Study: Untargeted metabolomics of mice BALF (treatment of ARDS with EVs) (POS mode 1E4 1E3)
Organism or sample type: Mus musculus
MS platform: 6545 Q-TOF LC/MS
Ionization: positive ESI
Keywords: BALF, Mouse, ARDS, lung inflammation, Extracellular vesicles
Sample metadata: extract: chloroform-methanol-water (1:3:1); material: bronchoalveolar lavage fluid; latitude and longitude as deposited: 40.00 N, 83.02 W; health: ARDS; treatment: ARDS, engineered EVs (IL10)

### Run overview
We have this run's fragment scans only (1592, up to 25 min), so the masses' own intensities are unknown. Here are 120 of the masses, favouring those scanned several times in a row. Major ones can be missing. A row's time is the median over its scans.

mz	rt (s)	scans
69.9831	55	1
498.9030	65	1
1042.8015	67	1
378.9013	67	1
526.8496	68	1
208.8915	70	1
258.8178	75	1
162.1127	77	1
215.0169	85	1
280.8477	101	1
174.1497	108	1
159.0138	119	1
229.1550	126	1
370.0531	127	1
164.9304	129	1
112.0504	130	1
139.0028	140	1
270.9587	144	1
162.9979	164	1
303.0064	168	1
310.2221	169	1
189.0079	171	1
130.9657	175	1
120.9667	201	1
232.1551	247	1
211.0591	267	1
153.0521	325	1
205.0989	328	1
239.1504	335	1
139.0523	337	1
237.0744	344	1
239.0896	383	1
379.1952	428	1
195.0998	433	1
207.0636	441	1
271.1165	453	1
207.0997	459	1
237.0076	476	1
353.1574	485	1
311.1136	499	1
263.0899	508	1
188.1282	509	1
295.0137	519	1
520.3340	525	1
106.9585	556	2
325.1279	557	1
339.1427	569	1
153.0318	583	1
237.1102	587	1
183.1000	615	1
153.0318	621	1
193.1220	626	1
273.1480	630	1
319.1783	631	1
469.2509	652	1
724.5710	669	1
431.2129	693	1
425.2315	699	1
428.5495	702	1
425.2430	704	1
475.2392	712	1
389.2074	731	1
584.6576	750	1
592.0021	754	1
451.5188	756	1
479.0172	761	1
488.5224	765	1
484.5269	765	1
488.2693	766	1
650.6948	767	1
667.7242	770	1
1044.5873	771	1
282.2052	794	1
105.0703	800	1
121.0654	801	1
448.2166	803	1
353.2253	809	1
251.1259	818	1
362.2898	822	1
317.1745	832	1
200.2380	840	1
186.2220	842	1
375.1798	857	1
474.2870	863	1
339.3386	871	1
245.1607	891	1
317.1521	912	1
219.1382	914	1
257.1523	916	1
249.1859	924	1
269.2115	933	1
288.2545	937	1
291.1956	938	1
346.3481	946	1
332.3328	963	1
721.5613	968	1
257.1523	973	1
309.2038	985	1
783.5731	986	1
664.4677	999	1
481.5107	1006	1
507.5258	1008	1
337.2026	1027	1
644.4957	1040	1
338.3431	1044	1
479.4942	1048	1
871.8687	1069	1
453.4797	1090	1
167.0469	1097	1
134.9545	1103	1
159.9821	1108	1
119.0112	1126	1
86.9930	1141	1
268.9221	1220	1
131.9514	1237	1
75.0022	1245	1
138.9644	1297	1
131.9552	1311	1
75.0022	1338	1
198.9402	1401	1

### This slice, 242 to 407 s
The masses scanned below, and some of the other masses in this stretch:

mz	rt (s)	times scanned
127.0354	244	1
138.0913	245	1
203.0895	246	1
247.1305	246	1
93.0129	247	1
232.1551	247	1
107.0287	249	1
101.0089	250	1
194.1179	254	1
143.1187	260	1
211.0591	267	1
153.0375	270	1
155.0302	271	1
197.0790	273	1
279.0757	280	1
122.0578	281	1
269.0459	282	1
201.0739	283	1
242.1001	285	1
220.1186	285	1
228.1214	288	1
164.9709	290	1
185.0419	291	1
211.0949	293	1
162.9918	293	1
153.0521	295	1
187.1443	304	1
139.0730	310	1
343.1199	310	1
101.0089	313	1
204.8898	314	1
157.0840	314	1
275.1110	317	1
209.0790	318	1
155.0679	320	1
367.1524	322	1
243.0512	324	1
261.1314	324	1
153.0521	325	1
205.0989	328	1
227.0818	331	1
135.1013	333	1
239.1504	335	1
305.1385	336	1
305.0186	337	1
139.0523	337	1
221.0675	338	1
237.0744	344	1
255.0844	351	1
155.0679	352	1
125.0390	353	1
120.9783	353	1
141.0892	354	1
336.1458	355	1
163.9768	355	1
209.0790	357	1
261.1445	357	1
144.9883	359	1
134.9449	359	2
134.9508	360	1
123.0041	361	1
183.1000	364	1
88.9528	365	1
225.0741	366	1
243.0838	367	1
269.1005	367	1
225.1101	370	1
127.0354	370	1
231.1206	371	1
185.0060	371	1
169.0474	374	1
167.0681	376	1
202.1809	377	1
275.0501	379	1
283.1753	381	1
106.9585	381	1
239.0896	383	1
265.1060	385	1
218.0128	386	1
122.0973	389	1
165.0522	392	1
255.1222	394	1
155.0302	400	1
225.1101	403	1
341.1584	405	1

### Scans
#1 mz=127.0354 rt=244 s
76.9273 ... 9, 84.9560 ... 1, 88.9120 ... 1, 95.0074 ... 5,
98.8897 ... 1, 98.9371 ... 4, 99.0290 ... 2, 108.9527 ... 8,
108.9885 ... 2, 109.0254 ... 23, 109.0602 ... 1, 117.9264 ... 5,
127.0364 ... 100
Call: Reads as magnesium adduct ion (MgC3H7N2O2+). A better scan would help confirm this. Confidence 0.69.

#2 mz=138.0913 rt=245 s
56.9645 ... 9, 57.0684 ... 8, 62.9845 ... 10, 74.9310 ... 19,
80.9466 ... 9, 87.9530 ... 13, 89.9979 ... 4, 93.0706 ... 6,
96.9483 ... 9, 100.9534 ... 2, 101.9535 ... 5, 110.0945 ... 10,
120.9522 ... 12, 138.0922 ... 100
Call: Mass differences fit CH3NO to 93.0706.

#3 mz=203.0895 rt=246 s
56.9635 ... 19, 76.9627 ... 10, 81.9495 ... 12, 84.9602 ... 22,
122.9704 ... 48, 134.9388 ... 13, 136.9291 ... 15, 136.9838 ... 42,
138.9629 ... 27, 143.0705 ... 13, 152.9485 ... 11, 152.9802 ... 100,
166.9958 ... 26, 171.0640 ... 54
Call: Mass differences fit CH4O to 171.0640.

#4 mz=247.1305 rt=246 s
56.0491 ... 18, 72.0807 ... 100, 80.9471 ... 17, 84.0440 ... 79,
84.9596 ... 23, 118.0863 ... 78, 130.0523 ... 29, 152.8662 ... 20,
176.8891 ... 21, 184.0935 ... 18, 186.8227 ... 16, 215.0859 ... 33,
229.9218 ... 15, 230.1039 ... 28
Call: C10H19N2O5+; most likely C10H18N2O5 as [M+H]+. No structure assigned. Confidence 0.73. Likely class: Carboxylic acids and derivatives. A better scan would help confirm this.
Peak assignments:
- m/z 130.0523 C8H6N2+•
- m/z 118.0863 C5H12NO2+
- m/z 84.0440 C4H6NO+
- m/z 72.0807 C4H10N+
- m/z 56.0491 C3H6N+
Ranked candidates for C10H18N2O5 [M+H]+:
- gamma-glutamylvaline, CC(C)C(NC(=O)CCC(N)C(=O)O)C(=O)O: 0.28
- 2-amino-5-[[(1S)-1-carboxybutyl]amino]-5-oxopentanoic acid, CCCC(NC(=O)CCC(N)C(=O)O)C(=O)O: 0.13
- none of these: 0.59

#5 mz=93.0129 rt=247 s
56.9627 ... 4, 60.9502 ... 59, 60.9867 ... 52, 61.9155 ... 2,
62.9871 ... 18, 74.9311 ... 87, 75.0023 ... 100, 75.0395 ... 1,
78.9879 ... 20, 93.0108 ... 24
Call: Mass differences fit H2O to 75.0023, CH4O to 60.9867.

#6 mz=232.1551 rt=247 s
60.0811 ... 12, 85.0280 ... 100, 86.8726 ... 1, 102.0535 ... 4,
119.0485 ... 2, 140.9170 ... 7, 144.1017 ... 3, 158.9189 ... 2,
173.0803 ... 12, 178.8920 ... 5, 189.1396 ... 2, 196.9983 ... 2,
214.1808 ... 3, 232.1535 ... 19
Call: acylcarnitine; CAR 4:0; C11H21NO4; [M+H]+. Branching and the place of the chain on the backbone are not determined.
Peak assignments:
- m/z 232.1535 C11H22NO4+ precursor
- m/z 173.0803 C8H13O4+ (C3H9N lost)
- m/z 85.0280 C4H5O2+
- m/z 60.0811 C3H10N+

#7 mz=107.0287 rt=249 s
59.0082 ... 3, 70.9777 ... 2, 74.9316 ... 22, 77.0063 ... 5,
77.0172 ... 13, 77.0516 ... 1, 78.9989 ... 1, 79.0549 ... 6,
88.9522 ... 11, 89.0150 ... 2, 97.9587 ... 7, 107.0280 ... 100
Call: Mass differences fit CH2O to 77.0172.

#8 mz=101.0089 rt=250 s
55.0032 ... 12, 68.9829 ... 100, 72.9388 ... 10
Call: Reads as inorganic or metal-containing ion. Confidence 0.80.

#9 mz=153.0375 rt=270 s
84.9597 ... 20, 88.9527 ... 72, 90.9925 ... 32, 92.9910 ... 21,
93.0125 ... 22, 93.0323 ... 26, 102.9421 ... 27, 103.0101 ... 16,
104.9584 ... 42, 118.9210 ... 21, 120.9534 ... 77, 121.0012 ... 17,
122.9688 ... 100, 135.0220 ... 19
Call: Not annotated.

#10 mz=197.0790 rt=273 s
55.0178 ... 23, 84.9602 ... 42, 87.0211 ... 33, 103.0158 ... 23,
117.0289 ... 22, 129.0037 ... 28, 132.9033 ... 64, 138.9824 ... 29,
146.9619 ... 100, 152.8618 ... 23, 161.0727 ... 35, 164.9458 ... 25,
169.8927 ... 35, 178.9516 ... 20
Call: Not annotated.

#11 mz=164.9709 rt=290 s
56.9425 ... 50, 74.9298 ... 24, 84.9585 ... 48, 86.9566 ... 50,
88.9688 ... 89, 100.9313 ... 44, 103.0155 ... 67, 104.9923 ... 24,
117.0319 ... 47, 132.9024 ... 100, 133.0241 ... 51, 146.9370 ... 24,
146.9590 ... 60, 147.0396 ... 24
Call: Mass differences fit H2O to 146.9590.

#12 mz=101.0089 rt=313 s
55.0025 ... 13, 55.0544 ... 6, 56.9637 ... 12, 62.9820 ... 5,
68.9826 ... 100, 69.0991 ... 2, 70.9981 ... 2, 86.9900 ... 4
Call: Mass differences fit CH4O to 68.9826, CH2O2 to 55.0025.

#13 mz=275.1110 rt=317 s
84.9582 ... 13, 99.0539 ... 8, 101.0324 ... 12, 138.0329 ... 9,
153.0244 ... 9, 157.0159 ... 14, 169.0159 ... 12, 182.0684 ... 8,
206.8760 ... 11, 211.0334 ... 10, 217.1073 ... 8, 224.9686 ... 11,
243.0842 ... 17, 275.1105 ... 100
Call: Mass differences fit CH4O to 243.0842.

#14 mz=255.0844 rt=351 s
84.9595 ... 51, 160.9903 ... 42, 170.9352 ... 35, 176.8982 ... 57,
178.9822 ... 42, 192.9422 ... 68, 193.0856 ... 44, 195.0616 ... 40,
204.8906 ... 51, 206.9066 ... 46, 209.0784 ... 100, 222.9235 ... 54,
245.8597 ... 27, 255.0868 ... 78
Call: Mass differences fit CH2O2 to 209.0784, C2H4O2 to 195.0616.

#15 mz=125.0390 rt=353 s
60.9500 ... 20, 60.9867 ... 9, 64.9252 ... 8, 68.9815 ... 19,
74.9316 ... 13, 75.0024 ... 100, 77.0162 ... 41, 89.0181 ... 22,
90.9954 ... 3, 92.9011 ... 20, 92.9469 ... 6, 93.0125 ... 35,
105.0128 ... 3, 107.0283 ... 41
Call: Reads as aluminium adduct ion (AlC2H10O4+). Confidence 0.68.

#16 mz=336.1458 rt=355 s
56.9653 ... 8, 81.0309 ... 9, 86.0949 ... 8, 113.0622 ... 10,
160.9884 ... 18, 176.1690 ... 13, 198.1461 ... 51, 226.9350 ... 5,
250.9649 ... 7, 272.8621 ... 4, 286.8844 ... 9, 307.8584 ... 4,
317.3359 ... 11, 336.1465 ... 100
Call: Tentatively CCCCOCC(O)C[N+](C)(C)CC(O)CS(=O)(=O)[O-] (C12H27NO6S, [M+Na]+). A better scan would help confirm this. Confidence 0.67.
Peak assignments:
- m/z 336.1465 C12H27NNaO6S+ precursor
- m/z 198.1461 C9H21NNaO2+
- m/z 160.9884 C3H6NaO4S+
- m/z 81.0309 C3H6NaO+
Ranked candidates for C12H27NO6S [M+Na]+:
- CCCCOCC(O)C[N+](C)(C)CC(O)CS(=O)(=O)[O-]: 0.67
- none of these: 0.33

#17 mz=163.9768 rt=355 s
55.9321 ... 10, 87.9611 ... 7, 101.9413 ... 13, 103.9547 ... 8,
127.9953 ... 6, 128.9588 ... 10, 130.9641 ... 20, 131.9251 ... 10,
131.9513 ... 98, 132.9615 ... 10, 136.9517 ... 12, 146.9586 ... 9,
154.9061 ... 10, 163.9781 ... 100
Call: Reads as inorganic or metal-containing ion. A better scan would help confirm this. Confidence 0.78.

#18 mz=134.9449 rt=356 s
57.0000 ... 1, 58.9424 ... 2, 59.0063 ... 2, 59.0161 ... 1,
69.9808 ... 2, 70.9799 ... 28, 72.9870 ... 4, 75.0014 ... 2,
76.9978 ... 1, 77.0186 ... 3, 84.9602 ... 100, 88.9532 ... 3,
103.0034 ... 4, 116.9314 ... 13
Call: Reads as inorganic or metal-containing ion. Confidence 0.80.

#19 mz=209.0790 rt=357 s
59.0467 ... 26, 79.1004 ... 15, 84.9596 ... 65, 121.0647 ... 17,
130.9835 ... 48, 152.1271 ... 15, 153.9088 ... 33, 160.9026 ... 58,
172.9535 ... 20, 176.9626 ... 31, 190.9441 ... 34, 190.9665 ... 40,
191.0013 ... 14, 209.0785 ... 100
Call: Tentative composition C9H14NaO4+. The call may need more than this one scan. Some main peaks are unassigned, so the spectrum may be mixed.

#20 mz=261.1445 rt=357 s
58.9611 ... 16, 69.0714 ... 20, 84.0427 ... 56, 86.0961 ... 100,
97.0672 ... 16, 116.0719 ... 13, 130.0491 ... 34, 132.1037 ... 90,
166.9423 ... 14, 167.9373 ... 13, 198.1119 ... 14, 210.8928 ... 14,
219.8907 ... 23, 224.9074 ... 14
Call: Tentative composition C11H21N2O5+. A better scan would help confirm this.

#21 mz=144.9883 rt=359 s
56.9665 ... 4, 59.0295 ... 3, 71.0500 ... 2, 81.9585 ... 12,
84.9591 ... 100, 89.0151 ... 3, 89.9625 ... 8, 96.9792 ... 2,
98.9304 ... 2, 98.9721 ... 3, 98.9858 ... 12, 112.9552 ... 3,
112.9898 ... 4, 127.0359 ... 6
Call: Reads as inorganic or metal-containing ion. Confidence 0.80.

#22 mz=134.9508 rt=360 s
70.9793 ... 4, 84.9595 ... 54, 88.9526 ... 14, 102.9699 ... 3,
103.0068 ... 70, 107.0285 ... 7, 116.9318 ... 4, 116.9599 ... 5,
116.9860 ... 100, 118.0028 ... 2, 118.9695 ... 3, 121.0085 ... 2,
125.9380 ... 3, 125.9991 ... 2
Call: Reads as inorganic or metal-containing ion. Confidence 0.80.

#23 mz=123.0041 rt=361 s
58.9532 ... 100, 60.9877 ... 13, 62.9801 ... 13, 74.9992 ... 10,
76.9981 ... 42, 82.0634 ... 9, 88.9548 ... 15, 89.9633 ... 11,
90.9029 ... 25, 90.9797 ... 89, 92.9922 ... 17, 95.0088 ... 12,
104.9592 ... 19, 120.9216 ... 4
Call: Mass differences fit CO to 95.0088, CH2O to 92.9922, CH2O2 to 76.9981.

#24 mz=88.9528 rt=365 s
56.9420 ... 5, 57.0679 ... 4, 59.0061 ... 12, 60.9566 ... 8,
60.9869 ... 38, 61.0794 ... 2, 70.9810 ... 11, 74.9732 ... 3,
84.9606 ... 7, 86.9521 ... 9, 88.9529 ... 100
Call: Reads as inorganic or metal-containing ion. Confidence 0.80.

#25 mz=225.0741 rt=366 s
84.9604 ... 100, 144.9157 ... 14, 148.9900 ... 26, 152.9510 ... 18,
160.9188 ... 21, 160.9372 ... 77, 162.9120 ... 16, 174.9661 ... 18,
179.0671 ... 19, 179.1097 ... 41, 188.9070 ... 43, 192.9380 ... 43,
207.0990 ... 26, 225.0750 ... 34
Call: Mass differences fit CH2O2 to 179.0671.

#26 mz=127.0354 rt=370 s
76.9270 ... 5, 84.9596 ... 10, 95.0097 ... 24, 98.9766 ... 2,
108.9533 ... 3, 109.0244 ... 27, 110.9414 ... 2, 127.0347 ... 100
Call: Reads as magnesium adduct ion (MgC3H7N2O2+). A better scan would help confirm this. Confidence 0.69.

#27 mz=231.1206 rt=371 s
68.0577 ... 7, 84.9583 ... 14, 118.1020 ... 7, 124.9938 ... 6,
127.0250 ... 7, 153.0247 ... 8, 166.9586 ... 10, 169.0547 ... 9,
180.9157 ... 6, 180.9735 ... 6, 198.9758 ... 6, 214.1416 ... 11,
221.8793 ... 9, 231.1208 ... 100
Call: The ion is C9H20NaO5+. This ion alone may not settle the call.

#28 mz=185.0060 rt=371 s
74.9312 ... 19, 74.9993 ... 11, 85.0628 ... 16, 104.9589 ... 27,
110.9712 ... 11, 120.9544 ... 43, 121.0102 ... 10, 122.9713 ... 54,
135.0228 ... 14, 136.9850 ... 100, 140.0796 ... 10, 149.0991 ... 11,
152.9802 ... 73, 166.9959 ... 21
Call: Reads as inorganic or metal-containing ion. Confidence 0.80.

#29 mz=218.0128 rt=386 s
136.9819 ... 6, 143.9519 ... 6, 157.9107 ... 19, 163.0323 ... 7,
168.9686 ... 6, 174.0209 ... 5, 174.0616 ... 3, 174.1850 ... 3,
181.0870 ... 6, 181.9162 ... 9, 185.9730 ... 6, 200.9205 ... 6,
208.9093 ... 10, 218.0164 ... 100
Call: Reads as inorganic or metal-containing ion. Confidence 0.65.

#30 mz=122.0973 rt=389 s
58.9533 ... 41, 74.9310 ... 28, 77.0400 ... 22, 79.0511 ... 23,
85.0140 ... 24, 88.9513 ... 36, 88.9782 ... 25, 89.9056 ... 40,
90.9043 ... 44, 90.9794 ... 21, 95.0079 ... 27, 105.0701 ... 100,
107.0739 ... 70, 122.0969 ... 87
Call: C8H12N+; most likely C8H11N as [M+H]+. No structure assigned. Some main peaks are unassigned, so the spectrum may be mixed.

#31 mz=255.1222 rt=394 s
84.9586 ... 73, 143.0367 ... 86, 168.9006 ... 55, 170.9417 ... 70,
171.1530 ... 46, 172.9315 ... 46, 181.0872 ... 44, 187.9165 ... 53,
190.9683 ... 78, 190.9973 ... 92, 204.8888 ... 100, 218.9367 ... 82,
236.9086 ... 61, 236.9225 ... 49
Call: No confident match or formula.

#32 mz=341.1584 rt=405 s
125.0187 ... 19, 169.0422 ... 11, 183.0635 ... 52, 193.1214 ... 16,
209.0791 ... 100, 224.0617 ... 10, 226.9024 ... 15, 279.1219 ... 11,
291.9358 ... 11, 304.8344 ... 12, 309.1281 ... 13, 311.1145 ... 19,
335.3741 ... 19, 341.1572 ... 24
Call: Tentative composition C15H26NaO7+. Confidence 0.57.
Peak assignments:
- m/z 341.1572 C15H26NaO7+ precursor
- m/z 279.1219 C13H20NaO5+ (C2H6O2 lost)
- m/z 209.0791 C9H14NaO4+
- m/z 183.0635 C7H12NaO4+

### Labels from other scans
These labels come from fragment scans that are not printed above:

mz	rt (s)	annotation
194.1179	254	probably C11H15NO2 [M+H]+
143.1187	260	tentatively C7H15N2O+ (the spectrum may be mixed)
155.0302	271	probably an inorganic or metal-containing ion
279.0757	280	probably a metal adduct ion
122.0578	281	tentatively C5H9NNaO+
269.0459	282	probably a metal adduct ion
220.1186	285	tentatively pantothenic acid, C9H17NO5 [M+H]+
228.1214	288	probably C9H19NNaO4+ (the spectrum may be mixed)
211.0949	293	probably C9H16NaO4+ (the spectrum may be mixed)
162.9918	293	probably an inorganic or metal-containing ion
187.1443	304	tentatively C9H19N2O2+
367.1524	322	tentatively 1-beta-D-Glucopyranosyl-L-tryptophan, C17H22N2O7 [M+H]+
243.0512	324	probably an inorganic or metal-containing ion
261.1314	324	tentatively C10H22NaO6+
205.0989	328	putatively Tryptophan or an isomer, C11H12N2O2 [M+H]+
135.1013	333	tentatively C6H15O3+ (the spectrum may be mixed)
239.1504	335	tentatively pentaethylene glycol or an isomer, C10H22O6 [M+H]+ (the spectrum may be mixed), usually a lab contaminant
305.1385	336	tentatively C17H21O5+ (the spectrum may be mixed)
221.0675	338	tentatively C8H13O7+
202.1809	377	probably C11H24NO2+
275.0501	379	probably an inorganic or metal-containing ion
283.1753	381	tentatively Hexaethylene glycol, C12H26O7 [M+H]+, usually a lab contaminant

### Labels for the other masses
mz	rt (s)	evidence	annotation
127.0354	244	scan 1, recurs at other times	probably a magnesium adduct ion (perhaps background, or a peak's tail)
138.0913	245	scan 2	unknown
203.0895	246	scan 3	unknown
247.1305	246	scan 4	probably C10H18N2O5 [M+H]+
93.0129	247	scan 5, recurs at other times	unknown (perhaps background, or a peak's tail)
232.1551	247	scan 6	CAR 4:0, C11H21NO4 [M+H]+
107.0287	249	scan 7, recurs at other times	unknown (perhaps background, or a peak's tail)
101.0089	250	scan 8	probably an inorganic or metal-containing ion
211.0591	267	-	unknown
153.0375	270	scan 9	unknown
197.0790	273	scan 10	unknown
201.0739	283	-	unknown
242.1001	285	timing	probably [M+Na]+ of the molecule that gives 220.1186 (tentatively pantothenic acid)
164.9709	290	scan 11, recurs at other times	unknown (perhaps background, or a peak's tail)
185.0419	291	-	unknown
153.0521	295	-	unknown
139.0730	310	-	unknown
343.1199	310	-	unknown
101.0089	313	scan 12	unknown
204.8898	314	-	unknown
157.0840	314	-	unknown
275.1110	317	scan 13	unknown
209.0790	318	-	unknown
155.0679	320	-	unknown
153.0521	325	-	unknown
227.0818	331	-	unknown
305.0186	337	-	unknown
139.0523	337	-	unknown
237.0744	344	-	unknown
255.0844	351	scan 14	unknown
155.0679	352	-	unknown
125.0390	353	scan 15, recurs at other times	probably an aluminium adduct ion (perhaps background, or a peak's tail)
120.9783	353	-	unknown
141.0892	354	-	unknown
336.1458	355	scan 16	tentatively CCCCOCC(O)C[N+](C)(C)CC(O)CS(=O)(=O)[O-], C12H27NO6S [M+Na]+
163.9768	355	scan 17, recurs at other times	probably an inorganic or metal-containing ion (perhaps background, or a peak's tail)
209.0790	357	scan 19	tentatively C9H14NaO4+ (the spectrum may be mixed)
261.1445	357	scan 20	tentatively C11H21N2O5+
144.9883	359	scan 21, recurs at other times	probably an inorganic or metal-containing ion (perhaps background, or a peak's tail)
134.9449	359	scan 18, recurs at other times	probably an inorganic or metal-containing ion (perhaps background, or a peak's tail)
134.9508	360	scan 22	probably an inorganic or metal-containing ion
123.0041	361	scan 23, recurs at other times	unknown (perhaps background, or a peak's tail)
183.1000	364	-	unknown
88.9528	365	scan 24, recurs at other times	probably an inorganic or metal-containing ion (perhaps background, or a peak's tail)
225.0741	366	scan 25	unknown
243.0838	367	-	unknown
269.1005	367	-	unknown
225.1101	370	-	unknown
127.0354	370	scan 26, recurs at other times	probably a magnesium adduct ion (perhaps background, or a peak's tail)
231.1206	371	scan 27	probably C9H20NaO5+
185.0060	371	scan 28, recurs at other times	probably an inorganic or metal-containing ion (perhaps background, or a peak's tail)
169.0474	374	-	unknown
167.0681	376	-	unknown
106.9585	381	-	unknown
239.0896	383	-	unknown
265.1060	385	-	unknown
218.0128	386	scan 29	probably an inorganic or metal-containing ion
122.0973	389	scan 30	probably C8H11N [M+H]+ (the spectrum may be mixed)
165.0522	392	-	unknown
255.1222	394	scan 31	unknown
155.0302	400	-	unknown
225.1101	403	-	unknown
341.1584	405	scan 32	tentatively C15H26NaO7+

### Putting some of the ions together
- At 285 s, 2 masses probably come from one molecule, tentatively pantothenic acid (C9H17NO5): 220.1186 [M+H]+ and 242.1001 [M+Na]+.